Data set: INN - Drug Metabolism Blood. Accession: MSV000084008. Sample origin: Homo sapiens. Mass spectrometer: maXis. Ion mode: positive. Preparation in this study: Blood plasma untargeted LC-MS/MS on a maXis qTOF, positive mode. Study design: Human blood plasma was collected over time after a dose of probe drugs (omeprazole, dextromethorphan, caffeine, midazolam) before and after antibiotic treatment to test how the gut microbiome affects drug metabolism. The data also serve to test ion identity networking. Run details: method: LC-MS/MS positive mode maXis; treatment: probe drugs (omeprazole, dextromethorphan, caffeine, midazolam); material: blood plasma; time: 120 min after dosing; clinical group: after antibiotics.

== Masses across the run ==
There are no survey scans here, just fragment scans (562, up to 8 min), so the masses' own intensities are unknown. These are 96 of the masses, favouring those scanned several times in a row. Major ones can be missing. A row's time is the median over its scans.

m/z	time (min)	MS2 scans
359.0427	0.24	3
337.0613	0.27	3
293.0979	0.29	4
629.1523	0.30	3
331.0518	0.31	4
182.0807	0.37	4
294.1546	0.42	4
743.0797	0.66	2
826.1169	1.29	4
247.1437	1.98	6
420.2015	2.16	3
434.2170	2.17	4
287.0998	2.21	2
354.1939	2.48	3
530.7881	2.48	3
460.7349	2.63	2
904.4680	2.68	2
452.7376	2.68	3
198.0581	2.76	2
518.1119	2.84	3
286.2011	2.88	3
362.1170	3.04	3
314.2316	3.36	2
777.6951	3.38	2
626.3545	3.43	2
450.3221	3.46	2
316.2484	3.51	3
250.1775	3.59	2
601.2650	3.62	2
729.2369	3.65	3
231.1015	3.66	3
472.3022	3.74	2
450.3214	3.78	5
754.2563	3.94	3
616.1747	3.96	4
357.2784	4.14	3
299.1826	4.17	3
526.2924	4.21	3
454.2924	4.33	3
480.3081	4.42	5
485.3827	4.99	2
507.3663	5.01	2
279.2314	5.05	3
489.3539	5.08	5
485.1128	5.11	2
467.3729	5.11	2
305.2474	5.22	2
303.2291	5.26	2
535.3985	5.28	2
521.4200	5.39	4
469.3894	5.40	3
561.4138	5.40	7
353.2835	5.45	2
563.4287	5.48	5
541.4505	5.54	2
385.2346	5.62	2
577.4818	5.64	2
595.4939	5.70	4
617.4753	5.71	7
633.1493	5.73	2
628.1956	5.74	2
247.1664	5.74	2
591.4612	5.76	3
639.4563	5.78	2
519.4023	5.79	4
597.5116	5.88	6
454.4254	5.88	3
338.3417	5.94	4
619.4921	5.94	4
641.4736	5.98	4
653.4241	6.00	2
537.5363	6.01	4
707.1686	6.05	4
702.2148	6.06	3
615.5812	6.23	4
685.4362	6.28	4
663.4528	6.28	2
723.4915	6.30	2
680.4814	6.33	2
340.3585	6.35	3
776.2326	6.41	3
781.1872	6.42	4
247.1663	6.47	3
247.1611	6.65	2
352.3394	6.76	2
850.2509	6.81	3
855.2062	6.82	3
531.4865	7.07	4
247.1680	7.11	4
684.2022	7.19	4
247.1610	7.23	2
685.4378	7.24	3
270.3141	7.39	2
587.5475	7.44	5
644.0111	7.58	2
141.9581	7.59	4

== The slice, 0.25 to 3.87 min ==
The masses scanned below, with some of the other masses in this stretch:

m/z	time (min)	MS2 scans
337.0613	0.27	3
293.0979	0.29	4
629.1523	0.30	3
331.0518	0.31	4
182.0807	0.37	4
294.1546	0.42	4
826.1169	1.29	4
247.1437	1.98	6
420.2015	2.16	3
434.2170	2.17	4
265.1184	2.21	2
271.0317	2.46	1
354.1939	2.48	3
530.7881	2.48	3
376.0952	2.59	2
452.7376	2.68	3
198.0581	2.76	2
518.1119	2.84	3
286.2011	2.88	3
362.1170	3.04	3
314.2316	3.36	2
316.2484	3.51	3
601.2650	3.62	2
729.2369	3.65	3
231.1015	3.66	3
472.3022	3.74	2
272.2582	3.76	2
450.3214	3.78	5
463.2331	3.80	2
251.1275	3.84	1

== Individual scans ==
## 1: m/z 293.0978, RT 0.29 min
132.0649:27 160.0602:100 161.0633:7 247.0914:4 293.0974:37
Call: C10H16N2O8, seen as [M+H]+. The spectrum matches EDTA, O=C(O)CN(CCN(CC(=O)O)CC(=O)O)CC(=O)O (MSI level 2). Regioisomers cannot be ruled out by MS2. Class: Organic acids and derivatives > Carboxylic acids and derivatives.
Assigned peaks:
132.0649 C5H10NO3+
160.0602 C6H10NO4+ from *CCN(CC(=O)O)CC(=O)O
247.0914 C9H15N2O6+ (loss of CH2O2)
293.0974 precursor

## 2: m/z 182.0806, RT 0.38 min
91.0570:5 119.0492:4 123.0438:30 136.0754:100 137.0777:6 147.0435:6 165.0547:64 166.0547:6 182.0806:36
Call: C9H11NO3, seen as [M+H]+. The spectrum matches Tyrosine, NC(Cc1ccc(O)cc1)C(=O)O (MSI level 2). No standard was run, so an isomer is possible. Compound class: Carboxylic acids and derivatives.
Assigned peaks:
119.0492 C8H7O+ (loss of CH5NO2)
123.0438 C7H7O2+ (loss of C2H5NO)
136.0754 C8H10NO+ (loss of CH2O2)
147.0435 C9H7O2+ (loss of H2O + NH3)
165.0547 C9H9O3+ (loss of NH3)
182.0806 precursor

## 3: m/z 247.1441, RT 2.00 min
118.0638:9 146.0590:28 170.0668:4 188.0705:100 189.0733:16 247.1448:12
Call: Composition C14H19N2O2+; not identified further. Likely class: Carboxylic acids and derivatives.
Assigned peaks:
118.0638 C8H8N+
146.0590 C9H8NO+
188.0705 C11H10NO2+ (loss of C3H9N)
247.1448 precursor

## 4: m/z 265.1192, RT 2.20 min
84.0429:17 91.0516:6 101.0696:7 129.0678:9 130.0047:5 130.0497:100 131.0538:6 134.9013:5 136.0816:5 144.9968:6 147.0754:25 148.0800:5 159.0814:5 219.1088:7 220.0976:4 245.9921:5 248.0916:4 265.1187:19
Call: Tentative: Phenylacetylglutamine (C13H16N2O4, [M+H]+), NC(=O)CCC(NC(=O)Cc1ccccc1)C(=O)O, or a close isomer. (Carboxylic acids and derivatives).
Assigned peaks:
84.0429 C4H6NO+
91.0516 C2H7N2O2+
101.0696 C4H9N2O+
129.0678 C10H9+
130.0497 C5H8NO3+
147.0754 C5H11N2O3+
220.0976 C12H14NO3+ (loss of CH3NO)
248.0916 C13H14NO4+ (loss of NH3)
265.1187 precursor

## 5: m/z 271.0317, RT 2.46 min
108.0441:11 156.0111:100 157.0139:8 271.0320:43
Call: Putatively sulfamethizole (C9H10N4O2S2, [M+H]+): Cc1nnc(NS(=O)(=O)c2ccc(N)cc2)s1. Belongs to Benzene and substituted derivatives.
Assigned peaks:
108.0441 C6H6NO+
156.0111 C6H6NO2S+ from *S(=O)(=O)c1ccc(N)cc1
271.0320 precursor

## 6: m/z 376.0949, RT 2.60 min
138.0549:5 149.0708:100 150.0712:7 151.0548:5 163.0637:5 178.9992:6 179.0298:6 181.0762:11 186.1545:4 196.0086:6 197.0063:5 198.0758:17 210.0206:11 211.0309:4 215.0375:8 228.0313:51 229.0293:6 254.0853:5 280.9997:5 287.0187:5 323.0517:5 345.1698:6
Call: C17H17N3O5S, [M+H]+: COc1ccc2[nH]c(S(=O)Cc3ncc(C(=O)O)c(OC)c3C)nc2c1 or an isomer (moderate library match).
Assigned peaks:
149.0708 C8H9N2O+
181.0762 C12H9N2+
198.0758 C9H12NO4+

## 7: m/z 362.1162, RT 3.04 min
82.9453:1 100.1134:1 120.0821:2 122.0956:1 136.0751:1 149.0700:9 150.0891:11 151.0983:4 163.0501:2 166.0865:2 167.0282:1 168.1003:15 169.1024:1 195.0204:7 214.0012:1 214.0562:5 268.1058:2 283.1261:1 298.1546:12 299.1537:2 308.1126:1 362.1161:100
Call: C17H19N3O4S, seen as [M+H]+; assigned to Omeprazole sulfone, COc1ccc2nc(S(=O)(=O)Cc3ncc(C)c(OC)c3C)[nH]c2c1. Likely class: Benzimidazoles.
Assigned peaks:
100.1134 C6H14N+
122.0956 C8H12N+
136.0751 C8H10NO+ from *c1ncc(C)c(OC)c1C
149.0700 C8H9N2O+ from *c1nc2ccc(OC)cc2[nH]1
163.0501 C8H7N2O2+
166.0865 C9H12NO2+
167.0282 C7H7N2OS+
168.1003 C9H14NO2+
268.1058 C15H14N3O2+ (loss of C2H6O2S)
298.1546 C17H20N3O2+ (loss of O2S)
362.1161 precursor
Candidates for C17H19N3O4S [M+H]+, with the chance of each:
Omeprazole sulfone, COc1ccc2nc(S(=O)(=O)Cc3ncc(C)c(OC)c3C)[nH]c2c1, p=0.94
not listed, p=0.06

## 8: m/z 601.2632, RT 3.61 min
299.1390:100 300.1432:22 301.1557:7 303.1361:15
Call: Composition C33H37N4O7+; not identified further. Likely class: Tetrapyrroles and derivatives.

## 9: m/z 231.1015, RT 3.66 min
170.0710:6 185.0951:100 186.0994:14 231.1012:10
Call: Ion C14H15O3+, likely [M+H]+ of C14H14O3; structure open. Likely class: Naphthalenes.
Assigned peaks:
185.0951 C13H13O+ (loss of CH2O2)
231.1012 precursor

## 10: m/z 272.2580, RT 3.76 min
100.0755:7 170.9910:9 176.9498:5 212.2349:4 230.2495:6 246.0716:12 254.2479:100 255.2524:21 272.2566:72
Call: Ion C16H34NO2+, likely [M+H]+ of C16H33NO2; structure open.
Assigned peaks:
100.0755 C5H10NO+
212.2349 C14H30N+ (loss of C2H4O2)
230.2495 C14H32NO+ (loss of C2H2O)
254.2479 C16H32NO+ (loss of H2O)
272.2566 precursor
Candidates for C16H33NO2 [M+H]+, with the chance of each:
CCCCCCCCCCCCN1CCOC(O)C1 (in silico), p=0.11
not listed, p=0.89

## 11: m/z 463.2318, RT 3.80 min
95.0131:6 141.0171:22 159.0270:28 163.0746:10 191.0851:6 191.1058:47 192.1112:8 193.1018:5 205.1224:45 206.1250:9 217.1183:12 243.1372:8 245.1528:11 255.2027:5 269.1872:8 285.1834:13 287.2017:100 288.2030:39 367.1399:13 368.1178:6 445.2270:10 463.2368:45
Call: Composition C25H35O8+; not identified further.
Assigned peaks:
95.0131 C5H3O2+
141.0171 C6H5O4+
159.0270 C6H7O5+
163.0746 C10H11O2+
191.0851 C15H11+
191.1058 C12H15O2+
193.1018 C15H13+
205.1224 C13H17O2+
243.1372 C16H19O2+
245.1528 C16H21O2+
269.1872 C19H25O+
285.1834 C19H25O2+
287.2017 C19H27O2+
367.1399 C18H23O8+ (loss of C7H12)
463.2368 precursor

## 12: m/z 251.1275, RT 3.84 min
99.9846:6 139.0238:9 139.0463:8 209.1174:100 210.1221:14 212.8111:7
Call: Composition C14H19O4+; not identified further.
Assigned peaks:
209.1174 C12H17O3+ (loss of C2H2O)

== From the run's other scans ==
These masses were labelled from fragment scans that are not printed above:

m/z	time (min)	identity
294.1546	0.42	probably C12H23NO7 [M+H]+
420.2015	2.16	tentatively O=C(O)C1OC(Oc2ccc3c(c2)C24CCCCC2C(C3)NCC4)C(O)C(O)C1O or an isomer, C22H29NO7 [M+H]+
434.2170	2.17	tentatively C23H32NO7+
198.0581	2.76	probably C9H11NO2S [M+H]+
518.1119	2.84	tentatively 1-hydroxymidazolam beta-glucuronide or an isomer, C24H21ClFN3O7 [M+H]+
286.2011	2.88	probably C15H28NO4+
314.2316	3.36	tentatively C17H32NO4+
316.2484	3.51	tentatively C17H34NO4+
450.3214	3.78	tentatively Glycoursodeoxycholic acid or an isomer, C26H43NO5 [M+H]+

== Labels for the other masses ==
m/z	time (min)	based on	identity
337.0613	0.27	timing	probably [M+2Na-H]+ of the molecule that gives 293.0979 (putatively EDTA), usually a lab contaminant
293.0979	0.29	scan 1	putatively EDTA, C10H16N2O8 [M+H]+, usually a lab contaminant
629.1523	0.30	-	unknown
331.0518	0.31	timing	probably [M+K]+ of the molecule that gives 293.0979 (putatively EDTA), usually a lab contaminant
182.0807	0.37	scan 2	putatively Tyrosine, C9H11NO3 [M+H]+
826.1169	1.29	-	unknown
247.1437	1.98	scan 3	C14H19N2O2+
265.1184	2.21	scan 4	tentatively Phenylacetylglutamine or an isomer, C13H16N2O4 [M+H]+
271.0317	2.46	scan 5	putatively sulfamethizole, C9H10N4O2S2 [M+H]+, often an added standard
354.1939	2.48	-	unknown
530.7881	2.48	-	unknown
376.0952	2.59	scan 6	tentatively COc1ccc2[nH]c(S(=O)Cc3ncc(C(=O)O)c(OC)c3C)nc2c1 or an isomer, C17H17N3O5S [M+H]+
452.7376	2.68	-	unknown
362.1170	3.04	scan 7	Omeprazole sulfone, C17H19N3O4S [M+H]+
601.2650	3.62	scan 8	C33H37N4O7+
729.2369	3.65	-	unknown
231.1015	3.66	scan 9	probably C14H14O3 [M+H]+
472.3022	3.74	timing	probably [M+Na]+ of the molecule that gives 450.3214 (tentatively Glycoursodeoxycholic acid or an isomer)
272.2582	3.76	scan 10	probably C16H33NO2 [M+H]+
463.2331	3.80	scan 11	C25H35O8+
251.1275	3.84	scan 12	C14H19O4+

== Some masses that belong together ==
- At 0.29 min, 3 masses probably come from one molecule, putatively EDTA (C10H16N2O8), usually a lab contaminant: 293.0979 [M+H]+, 331.0518 [M+K]+ and 337.0613 [M+2Na-H]+.
- At 3.78 min, 2 masses probably come from one molecule, tentatively Glycoursodeoxycholic acid or an isomer (C26H43NO5): 450.3214 [M+H]+ and 472.3022 [M+Na]+.